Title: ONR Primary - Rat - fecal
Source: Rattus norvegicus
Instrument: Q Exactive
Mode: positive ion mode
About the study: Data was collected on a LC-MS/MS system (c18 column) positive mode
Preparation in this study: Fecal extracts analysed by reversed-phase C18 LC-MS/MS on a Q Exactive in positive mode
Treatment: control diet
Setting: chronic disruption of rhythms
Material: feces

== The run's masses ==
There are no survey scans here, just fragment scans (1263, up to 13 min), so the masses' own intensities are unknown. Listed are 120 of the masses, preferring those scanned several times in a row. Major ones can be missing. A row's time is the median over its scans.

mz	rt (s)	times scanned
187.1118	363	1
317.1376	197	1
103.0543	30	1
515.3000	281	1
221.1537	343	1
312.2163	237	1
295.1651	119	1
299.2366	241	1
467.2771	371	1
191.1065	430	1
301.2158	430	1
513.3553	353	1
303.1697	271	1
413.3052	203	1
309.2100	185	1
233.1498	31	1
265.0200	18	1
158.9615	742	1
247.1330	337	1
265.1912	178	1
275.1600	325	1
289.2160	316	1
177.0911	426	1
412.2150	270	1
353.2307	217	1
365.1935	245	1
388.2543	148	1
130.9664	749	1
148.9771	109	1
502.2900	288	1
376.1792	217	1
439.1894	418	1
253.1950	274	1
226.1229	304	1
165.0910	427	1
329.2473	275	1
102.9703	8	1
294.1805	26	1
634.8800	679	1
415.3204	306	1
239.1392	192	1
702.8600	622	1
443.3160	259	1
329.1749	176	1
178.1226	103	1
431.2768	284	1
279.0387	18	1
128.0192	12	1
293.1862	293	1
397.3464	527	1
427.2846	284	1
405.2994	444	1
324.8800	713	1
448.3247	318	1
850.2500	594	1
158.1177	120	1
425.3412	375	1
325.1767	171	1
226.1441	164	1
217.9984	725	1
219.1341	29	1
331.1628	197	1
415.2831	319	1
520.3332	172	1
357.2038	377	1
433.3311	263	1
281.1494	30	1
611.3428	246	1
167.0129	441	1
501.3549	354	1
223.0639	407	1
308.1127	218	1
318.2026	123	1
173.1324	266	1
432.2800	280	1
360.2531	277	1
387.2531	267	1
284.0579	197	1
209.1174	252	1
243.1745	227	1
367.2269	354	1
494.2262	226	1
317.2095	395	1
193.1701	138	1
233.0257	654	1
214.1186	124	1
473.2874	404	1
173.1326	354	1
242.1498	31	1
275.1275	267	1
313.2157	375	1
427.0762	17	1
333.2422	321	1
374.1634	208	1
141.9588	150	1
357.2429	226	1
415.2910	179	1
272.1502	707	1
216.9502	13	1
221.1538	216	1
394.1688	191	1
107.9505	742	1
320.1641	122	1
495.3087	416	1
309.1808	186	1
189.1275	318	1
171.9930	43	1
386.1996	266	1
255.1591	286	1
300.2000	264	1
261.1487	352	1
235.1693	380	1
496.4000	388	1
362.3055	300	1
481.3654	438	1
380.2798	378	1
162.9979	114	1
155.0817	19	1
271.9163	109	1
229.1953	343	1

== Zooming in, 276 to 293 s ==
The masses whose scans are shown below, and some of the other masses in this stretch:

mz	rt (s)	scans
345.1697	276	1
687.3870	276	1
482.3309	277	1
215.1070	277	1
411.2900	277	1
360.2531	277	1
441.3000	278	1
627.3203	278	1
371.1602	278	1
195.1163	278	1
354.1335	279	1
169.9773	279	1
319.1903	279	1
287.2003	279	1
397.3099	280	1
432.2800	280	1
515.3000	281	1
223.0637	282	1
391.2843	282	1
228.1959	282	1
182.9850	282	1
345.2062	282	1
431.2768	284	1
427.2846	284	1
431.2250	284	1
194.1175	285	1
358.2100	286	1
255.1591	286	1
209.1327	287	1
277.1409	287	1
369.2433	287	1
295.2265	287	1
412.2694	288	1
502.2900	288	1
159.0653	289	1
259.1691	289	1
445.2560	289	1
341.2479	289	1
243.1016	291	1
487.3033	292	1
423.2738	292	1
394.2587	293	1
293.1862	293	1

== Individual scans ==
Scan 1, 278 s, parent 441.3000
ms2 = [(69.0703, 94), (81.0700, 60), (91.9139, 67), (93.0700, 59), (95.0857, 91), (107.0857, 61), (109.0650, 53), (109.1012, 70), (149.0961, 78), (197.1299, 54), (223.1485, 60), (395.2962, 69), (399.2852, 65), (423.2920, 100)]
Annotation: Ion formula C28H41O4+; adduct and structure open. Estimated probability 0.93.
Peak assignments: 423.2920 C28H39O3+ (loss of H2O) | 395.2962 C27H39O2+ (loss of CH2O2) | 223.1485 C17H19+ | 149.0961 C10H13O+ | 109.1012 C8H13+ | 109.0650 C7H9O+ | 107.0857 C8H11+ | 95.0857 C7H11+ | 93.0700 C7H9+ | 81.0700 C6H9+ | 69.0703 C5H9+

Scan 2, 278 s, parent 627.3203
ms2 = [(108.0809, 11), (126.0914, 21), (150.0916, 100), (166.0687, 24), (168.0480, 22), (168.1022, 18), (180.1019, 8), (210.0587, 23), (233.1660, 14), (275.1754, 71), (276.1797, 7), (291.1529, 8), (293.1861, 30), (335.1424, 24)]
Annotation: Best ion formula, uncertain: C33H47N4O6S+. Estimated probability 0.81.
Peak assignments: 293.1861 C16H25N2O3+ | 291.1529 C16H23N2OS+ | 275.1754 C16H23N2O2+ | 233.1660 C14H21N2O+ | 210.0587 C10H12NO2S+ | 180.1019 C10H14NO2+ | 168.1022 C9H14NO2+ | 168.0480 C8H10NOS+ | 166.0687 C9H12NS+ | 150.0916 C9H12NO+ | 126.0914 C7H12NO+ | 108.0809 C7H10N+

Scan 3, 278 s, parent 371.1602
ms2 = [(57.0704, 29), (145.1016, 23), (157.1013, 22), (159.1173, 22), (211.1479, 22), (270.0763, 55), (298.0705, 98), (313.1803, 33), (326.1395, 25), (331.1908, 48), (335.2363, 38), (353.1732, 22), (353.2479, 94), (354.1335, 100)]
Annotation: Precursor loses NH3 to 354.1335, CH3NO to 326.1395. By mass alone: 159.1173 C12H15+, 157.1013 C12H13+, 145.1016 C11H13+, 57.0704 C4H9+. No formula scored well. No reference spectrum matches.

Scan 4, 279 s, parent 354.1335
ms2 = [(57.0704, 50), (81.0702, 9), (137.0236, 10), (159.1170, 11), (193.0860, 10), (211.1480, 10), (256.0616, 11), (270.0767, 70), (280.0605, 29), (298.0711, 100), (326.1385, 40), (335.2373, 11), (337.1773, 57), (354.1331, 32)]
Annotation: Ion formula C20H20NO5+; adduct and structure open. Estimated probability 0.98.
Peak assignments: 354.1331 C20H20NO5+ precursor | 326.1385 C19H20NO4+ (loss of CO) | 298.0711 C16H12NO5+ (loss of C4H8) | 280.0605 C16H10NO4+ (loss of C4H10O) | 270.0767 C15H12NO4+ (loss of C5H8O) | 256.0616 C14H10NO4+ (loss of C6H10O) | 193.0860 C11H13O3+ | 159.1170 C12H15+ | 137.0236 C7H5O3+ | 81.0702 C6H9+ | 57.0704 C4H9+

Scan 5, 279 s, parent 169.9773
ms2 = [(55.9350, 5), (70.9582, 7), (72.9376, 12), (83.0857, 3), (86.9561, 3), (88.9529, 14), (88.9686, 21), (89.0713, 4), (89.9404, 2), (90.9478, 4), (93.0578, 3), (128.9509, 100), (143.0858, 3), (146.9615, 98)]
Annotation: Likely inorganic or metal-containing ion. Estimated probability 0.80.

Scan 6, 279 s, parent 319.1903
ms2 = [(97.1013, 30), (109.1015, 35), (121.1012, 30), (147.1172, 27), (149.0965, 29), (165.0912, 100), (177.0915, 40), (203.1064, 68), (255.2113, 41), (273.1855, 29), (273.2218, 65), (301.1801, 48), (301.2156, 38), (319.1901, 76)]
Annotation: C19H27O4+; most likely C19H26O4 as [M+H]+. No structure assigned. Estimated probability 0.78.
Peak assignments: 319.1901 C19H27O4+ precursor | 301.1801 C19H25O3+ (loss of H2O) | 273.1855 C18H25O2+ (loss of CH2O2) | 203.1064 C13H15O2+ | 177.0915 C11H13O2+ | 165.0912 C10H13O2+ | 149.0965 C10H13O+ | 147.1172 C11H15+ | 121.1012 C9H13+ | 109.1015 C8H13+ | 97.1013 C7H13+
Chance of each structure for C19H26O4 [M+H]+: Cc1c(C)c2c(c(C)c1O)C=CC(C)(CCCC(C)C(=O)O)O2 (in silico) 0.12 | other 0.88

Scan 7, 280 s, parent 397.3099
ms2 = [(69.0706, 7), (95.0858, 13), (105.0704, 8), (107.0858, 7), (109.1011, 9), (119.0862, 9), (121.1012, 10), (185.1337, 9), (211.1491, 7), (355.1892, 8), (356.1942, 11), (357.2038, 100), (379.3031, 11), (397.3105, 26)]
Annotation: Ion formula C27H41O2+; adduct and structure open. Some main peaks are unassigned, so the spectrum may be mixed.

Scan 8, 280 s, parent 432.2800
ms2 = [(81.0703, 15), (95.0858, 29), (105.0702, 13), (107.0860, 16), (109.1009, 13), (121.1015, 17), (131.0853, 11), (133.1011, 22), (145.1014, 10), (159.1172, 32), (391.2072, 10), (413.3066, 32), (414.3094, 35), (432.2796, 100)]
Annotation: C24H40NaO5+; most likely C24H40O5 as [M+Na]+. No structure assigned. The selected precursor is its M+1 isotope peak. Estimated probability 0.78.

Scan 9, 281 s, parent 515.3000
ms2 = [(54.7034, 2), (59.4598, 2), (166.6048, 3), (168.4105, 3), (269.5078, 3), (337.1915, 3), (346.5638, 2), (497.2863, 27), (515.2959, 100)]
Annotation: Best ion formula, uncertain: C28H44NaO7+. A better scan would help confirm this. Estimated probability 0.77.
Peak assignments: 515.2959 C28H44NaO7+ precursor | 497.2863 C28H42NaO6+ (loss of H2O)
Chance of each structure for C28H44O7 [M+Na]+: CC(C1OC1C(C)(O)C1CCC2C3=CC(=O)C4CC(O)C(O)CC4(C)C3C(O)CC21C)C(C)(C)O 0.07 | CC(C)C(C)C1OC1C(C)(O)C1CCC2(O)C3=CC(=O)C4CC(O)C(O)CC4(C)C3C(O)CC12C 0.03 | other 0.90

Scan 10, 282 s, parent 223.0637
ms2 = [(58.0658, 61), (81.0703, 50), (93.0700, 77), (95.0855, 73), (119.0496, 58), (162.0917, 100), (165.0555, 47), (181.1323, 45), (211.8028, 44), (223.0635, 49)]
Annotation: Likely inorganic or metal-containing ion. A better scan would help confirm this. Estimated probability 0.78.

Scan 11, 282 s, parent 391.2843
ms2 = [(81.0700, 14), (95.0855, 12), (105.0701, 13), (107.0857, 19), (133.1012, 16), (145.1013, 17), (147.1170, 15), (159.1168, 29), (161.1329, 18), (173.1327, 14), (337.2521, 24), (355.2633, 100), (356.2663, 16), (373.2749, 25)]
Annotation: Ion formula C24H39O4+; adduct and structure open. Estimated probability 1.00. Likely class: Steroids and steroid derivatives.
Peak assignments: 373.2749 C24H37O3+ (loss of H2O) | 355.2633 C24H35O2+ (loss of 2 H2O) | 337.2521 C24H33O+ (loss of 3 H2O) | 173.1327 C13H17+ | 161.1329 C12H17+ | 159.1168 C12H15+ | 147.1170 C11H15+ | 145.1013 C11H13+ | 133.1012 C10H13+ | 107.0857 C8H11+ | 105.0701 C8H9+ | 95.0855 C7H11+ | 81.0700 C6H9+

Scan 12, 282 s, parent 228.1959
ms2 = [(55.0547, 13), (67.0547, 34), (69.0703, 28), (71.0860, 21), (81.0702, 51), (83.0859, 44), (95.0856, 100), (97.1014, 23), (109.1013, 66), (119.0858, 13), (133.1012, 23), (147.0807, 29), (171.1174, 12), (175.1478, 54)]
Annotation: Ion formula C13H26NO2+; adduct and structure open. Estimated probability 1.00.
Peak assignments: 175.1478 C13H19+ (loss of 2 H2O + NH3) | 133.1012 C10H13+ | 119.0858 C9H11+ | 109.1013 C8H13+ | 97.1014 C7H13+ | 95.0856 C7H11+ | 83.0859 C6H11+ | 81.0702 C6H9+ | 71.0860 C5H11+ | 69.0703 C5H9+ | 67.0547 C5H7+ | 55.0547 C4H7+

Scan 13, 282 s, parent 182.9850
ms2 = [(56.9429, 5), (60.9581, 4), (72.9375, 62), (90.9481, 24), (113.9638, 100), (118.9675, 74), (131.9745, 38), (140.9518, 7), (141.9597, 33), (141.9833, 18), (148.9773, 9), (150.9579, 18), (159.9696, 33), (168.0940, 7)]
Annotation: Likely inorganic or metal-containing ion. Estimated probability 0.80.

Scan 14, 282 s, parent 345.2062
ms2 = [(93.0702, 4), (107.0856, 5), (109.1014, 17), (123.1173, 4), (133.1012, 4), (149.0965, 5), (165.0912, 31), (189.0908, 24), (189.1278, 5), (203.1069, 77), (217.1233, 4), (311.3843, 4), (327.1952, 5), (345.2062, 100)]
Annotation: C21H29O4+; most likely C21H28O4 as [M+H]+. No structure assigned. Estimated probability 0.79.
Peak assignments: 345.2062 C21H29O4+ precursor | 327.1952 C21H27O3+ (loss of H2O) | 217.1233 C14H17O2+ | 203.1069 C13H15O2+ | 189.1278 C13H17O+ | 189.0908 C12H13O2+ | 165.0912 C10H13O2+ | 149.0965 C10H13O+ | 133.1012 C10H13+ | 123.1173 C9H15+ | 109.1014 C8H13+ | 107.0856 C8H11+ | 93.0702 C7H9+
Chance of each structure for C21H28O4 [M+H]+: CC(=CCCC1(C)C=Cc2c(C)c(O)c(C)c(C)c2O1)CCC(=O)O (in silico) 0.15 | other 0.85

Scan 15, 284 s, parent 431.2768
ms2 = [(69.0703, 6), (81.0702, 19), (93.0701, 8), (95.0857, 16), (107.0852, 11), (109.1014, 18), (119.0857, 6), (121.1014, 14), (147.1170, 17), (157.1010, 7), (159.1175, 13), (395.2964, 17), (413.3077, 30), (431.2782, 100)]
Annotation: C24H40NaO5+; most likely C24H40O5 as [M+Na]+. No structure assigned. Estimated probability 0.92. Likely class: Steroids and steroid derivatives.
Peak assignments: 431.2782 C24H40NaO5+ precursor | 159.1175 C12H15+ | 157.1010 C12H13+ | 147.1170 C11H15+ | 121.1014 C9H13+ | 119.0857 C9H11+ | 109.1014 C8H13+ | 107.0852 C8H11+ | 95.0857 C7H11+ | 93.0701 C7H9+ | 81.0702 C6H9+ | 69.0703 C5H9+

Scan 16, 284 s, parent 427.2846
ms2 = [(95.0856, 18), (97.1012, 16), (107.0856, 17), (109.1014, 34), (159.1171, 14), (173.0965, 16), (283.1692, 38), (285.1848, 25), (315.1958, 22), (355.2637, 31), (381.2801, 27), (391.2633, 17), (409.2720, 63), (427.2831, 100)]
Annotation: Ion formula C27H39O4+; adduct and structure open. Estimated probability 0.99. Likely class: Steroids and steroid derivatives.
Peak assignments: 427.2831 C27H39O4+ precursor | 391.2633 C27H35O2+ (loss of 2 H2O) | 381.2801 C26H37O2+ (loss of CH2O2) | 355.2637 C24H35O2+ (loss of C3H4O2) | 315.1958 C20H27O3+ | 285.1848 C19H25O2+ | 283.1692 C19H23O2+ | 173.0965 C12H13O+ | 159.1171 C12H15+ | 109.1014 C8H13+ | 107.0856 C8H11+ | 97.1012 C7H13+ | 95.0856 C7H11+

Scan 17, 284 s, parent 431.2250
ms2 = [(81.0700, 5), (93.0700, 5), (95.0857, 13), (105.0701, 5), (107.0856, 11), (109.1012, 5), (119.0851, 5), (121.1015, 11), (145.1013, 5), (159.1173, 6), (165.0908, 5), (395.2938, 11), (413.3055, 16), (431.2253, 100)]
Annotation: By mass alone: 159.1173 C12H15+, 145.1013 C11H13+, 121.1015 C9H13+, 119.0851 C9H11+, 109.1012 C8H13+, 107.0856 C8H11+, 105.0701 C8H9+, 95.0857 C7H11+, 93.0700 C7H9+, 81.0700 C6H9+. No formula scored well. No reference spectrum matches.

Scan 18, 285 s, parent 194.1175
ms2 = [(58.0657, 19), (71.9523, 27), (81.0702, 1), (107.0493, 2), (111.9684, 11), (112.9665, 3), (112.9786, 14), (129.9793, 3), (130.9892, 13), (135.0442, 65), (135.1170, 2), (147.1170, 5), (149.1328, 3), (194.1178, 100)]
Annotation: C11H16NO2+; most likely C11H16NO2 as [M]+. No structure assigned. Estimated probability 0.81.
Peak assignments: 194.1178 C11H16NO2+ precursor | 135.0442 C8H7O2+ (loss of C3H9N) | 58.0657 C3H8N+
Chance of each structure for C11H16NO2 [M]+: (4-carboxyphenyl)methyl-trimethylazanium, C[N+](C)(C)Cc1ccc(C(=O)O)cc1 0.48 | (3-carboxyphenyl)methyl-trimethylazanium, C[N+](C)(C)Cc1cccc(C(=O)O)c1 0.03 | other 0.49

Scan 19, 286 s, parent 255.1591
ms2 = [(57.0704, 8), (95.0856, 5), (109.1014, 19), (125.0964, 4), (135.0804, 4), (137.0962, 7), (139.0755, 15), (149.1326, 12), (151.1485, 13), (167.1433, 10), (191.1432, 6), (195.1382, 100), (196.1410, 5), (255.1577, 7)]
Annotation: Ion formula C14H23O4+; adduct and structure open. Estimated probability 0.99.
Peak assignments: 255.1577 C14H23O4+ precursor | 195.1382 C12H19O2+ (loss of C2H4O2) | 191.1432 C13H19O+ (loss of CH2O2 + H2O) | 167.1433 C11H19O+ (loss of C3H4O3) | 151.1485 C11H19+ | 149.1326 C11H17+ | 139.0755 C8H11O2+ | 137.0962 C9H13O+ | 125.0964 C8H13O+ | 109.1014 C8H13+ | 95.0856 C7H11+ | 57.0704 C4H9+

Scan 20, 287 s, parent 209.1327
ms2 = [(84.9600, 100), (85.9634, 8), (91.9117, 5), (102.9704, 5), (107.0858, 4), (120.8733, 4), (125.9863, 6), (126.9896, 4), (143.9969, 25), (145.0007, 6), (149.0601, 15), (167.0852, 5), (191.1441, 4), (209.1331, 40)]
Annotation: Reads as calcium adduct ion (CaC10H21N2+). Estimated probability 0.58.

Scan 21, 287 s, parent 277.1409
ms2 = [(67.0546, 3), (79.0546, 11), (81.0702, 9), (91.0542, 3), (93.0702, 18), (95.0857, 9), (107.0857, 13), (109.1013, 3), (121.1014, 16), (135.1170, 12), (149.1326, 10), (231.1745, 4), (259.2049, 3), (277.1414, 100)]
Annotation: C14H22NaO4+; most likely C14H22O4 as [M+Na]+. No structure assigned. Estimated probability 0.88.
Peak assignments: 277.1414 C14H22NaO4+ precursor | 149.1326 C11H17+ | 135.1170 C10H15+ | 121.1014 C9H13+ | 109.1013 C8H13+ | 107.0857 C8H11+ | 95.0857 C7H11+ | 93.0702 C7H9+ | 91.0542 C7H7+ | 81.0702 C6H9+ | 79.0546 C6H7+ | 67.0546 C5H7+

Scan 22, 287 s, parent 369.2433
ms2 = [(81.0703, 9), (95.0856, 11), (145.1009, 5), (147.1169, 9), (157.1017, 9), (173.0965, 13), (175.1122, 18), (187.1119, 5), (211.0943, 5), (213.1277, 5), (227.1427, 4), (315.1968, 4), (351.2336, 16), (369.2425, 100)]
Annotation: Ion formula C24H33O3+; adduct and structure open. Estimated probability 1.00. Likely class: Steroids and steroid derivatives.
Peak assignments: 369.2425 C24H33O3+ precursor | 351.2336 C24H31O2+ (loss of H2O) | 315.1968 C20H27O3+ (loss of C4H6) | 227.1427 C16H19O+ | 213.1277 C15H17O+ | 187.1119 C13H15O+ | 175.1122 C12H15O+ | 173.0965 C12H13O+ | 157.1017 C12H13+ | 147.1169 C11H15+ | 145.1009 C11H13+ | 95.0856 C7H11+ | 81.0703 C6H9+

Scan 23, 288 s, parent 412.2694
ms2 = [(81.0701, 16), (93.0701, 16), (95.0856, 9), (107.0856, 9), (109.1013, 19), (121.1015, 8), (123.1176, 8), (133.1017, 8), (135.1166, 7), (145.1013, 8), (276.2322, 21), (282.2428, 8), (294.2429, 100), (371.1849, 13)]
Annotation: Ion formula C22H38NO6+; adduct and structure open. Estimated probability 0.97.
Peak assignments: 294.2429 C18H32NO2+ | 282.2428 C17H32NO2+ | 276.2322 C18H30NO+ | 145.1013 C11H13+ | 135.1166 C10H15+ | 133.1017 C10H13+ | 123.1176 C9H15+ | 121.1015 C9H13+ | 109.1013 C8H13+ | 107.0856 C8H11+ | 95.0856 C7H11+ | 93.0701 C7H9+ | 81.0701 C6H9+

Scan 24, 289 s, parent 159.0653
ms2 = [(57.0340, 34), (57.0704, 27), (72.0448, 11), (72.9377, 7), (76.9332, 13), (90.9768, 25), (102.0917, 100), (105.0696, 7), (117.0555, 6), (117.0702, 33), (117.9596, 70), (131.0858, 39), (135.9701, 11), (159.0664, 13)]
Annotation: Best ion formula, uncertain: C7H11O4+. This spectrum alone may not be enough to confirm it.

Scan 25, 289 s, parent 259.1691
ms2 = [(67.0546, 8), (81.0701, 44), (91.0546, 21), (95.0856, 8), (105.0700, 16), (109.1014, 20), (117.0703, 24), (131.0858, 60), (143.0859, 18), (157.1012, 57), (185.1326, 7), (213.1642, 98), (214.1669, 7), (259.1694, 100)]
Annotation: Ion formula C17H23O2+; adduct and structure open. Estimated probability 1.00.
Peak assignments: 259.1694 C17H23O2+ precursor | 213.1642 C16H21+ (loss of CH2O2) | 185.1326 C14H17+ (loss of C3H6O2) | 157.1012 C12H13+ | 143.0859 C11H11+ | 131.0858 C10H11+ | 117.0703 C9H9+ | 109.1014 C8H13+ | 105.0700 C8H9+ | 95.0856 C7H11+ | 91.0546 C7H7+ | 81.0701 C6H9+ | 67.0546 C5H7+
Chance of each structure for C17H22O2 [M+H]+: CC1(C(=O)O)CCCC2(C)c3ccccc3CCC12 0.14 | other 0.86

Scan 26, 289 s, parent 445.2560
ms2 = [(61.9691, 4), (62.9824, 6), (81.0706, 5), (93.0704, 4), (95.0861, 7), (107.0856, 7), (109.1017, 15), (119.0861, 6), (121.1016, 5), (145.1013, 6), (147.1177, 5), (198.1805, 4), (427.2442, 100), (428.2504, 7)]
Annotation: C24H38NaO6+; most likely C24H38O6 as [M+Na]+. No structure assigned.

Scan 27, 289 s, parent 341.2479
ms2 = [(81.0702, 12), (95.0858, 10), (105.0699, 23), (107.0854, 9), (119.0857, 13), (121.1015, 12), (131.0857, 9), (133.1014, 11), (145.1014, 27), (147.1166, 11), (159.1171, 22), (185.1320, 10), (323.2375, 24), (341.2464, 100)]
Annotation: Ion formula C23H33O2+; adduct and structure open. Estimated probability 1.00. Likely class: Steroids and steroid derivatives.
Peak assignments: 341.2464 C23H33O2+ precursor | 323.2375 C23H31O+ (loss of H2O) | 185.1320 C14H17+ | 159.1171 C12H15+ | 147.1166 C11H15+ | 145.1014 C11H13+ | 133.1014 C10H13+ | 131.0857 C10H11+ | 121.1015 C9H13+ | 119.0857 C9H11+ | 107.0854 C8H11+ | 105.0699 C8H9+ | 95.0858 C7H11+ | 81.0702 C6H9+

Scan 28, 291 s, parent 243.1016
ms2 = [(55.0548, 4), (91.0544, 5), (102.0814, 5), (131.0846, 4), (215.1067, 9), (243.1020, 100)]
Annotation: Ion formula C15H15O3+; adduct and structure open. Estimated probability 0.99.
Peak assignments: 243.1020 C15H15O3+ precursor | 215.1067 C14H15O2+ (loss of CO) | 91.0544 C7H7+ | 55.0548 C4H7+
Chance of each structure: 4,8,10-trimethyl-8H-pyrano[3,2-g]chromen-2-one, Cc1cc(=O)oc2c(C)c3c(cc12)C=CC(C)O3 as [M+H]+ 0.12 | 3,4-dimethyl-7-(3-oxobutan-2-yloxy)chromen-2-one, CC(=O)C(C)Oc1ccc2c(C)c(C)c(=O)oc2c1 as [M+H-H2O]+ 0.06 | 5-(cyclopropylmethoxy)-2-(furan-3-yl)benzaldehyde, O=Cc1cc(OCC2CC2)ccc1-c1ccoc1 as [M+H]+ 0.03 | other 0.79

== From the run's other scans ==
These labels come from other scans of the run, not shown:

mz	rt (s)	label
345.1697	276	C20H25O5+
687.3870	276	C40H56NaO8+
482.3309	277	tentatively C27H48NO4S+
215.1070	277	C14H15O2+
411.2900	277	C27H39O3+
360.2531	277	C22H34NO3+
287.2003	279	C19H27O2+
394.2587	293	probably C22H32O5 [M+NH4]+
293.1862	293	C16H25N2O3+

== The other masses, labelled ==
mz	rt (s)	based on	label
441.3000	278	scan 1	C28H41O4+
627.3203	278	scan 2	tentatively C33H47N4O6S+
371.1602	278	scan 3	not assigned
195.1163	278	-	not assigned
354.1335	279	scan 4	C20H20NO5+
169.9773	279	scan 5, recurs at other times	probably an inorganic or metal-containing ion (perhaps background, or a peak's tail)
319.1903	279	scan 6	probably C19H26O4 [M+H]+
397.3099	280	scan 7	probably C27H41O2+ (the spectrum may be mixed)
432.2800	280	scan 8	perhaps an isotope peak of C24H40NaO5+
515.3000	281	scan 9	tentatively C28H44NaO7+
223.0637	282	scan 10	probably an inorganic or metal-containing ion
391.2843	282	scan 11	C24H39O4+
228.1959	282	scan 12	C13H26NO2+
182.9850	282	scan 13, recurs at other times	probably an inorganic or metal-containing ion (perhaps background, or a peak's tail)
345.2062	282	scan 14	probably C21H28O4 [M+H]+
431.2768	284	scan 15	probably C24H40O5 [M+Na]+
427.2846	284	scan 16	C27H39O4+
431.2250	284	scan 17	not assigned
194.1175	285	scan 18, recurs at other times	probably C11H16NO2 [M]+ (perhaps background, or a peak's tail)
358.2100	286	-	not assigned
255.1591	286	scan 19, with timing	probably [M+H]+ of the molecule that gives 277.1409 (C14H22O4)
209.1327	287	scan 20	probably a calcium adduct ion
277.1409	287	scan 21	probably C14H22O4 [M+Na]+
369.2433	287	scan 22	C24H33O3+
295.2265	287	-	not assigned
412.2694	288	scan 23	C22H38NO6+
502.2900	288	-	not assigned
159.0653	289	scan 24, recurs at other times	tentatively C7H11O4+ (perhaps background, or a peak's tail)
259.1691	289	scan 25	C17H23O2+
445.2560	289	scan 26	probably C24H38O6 [M+Na]+
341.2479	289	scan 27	C23H33O2+
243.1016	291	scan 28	C15H15O3+
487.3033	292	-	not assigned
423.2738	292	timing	probably [M+H]+ of the molecule that gives 445.2560 (C24H38O6)

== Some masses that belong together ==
- At 287 s, 2 masses probably come from one molecule, C14H22O4: 277.1409 [M+Na]+ and 255.1591 [M+H]+.
- At 289 s, 2 masses probably come from one molecule, C24H38O6: 445.2560 [M+Na]+ and 423.2738 [M+H]+.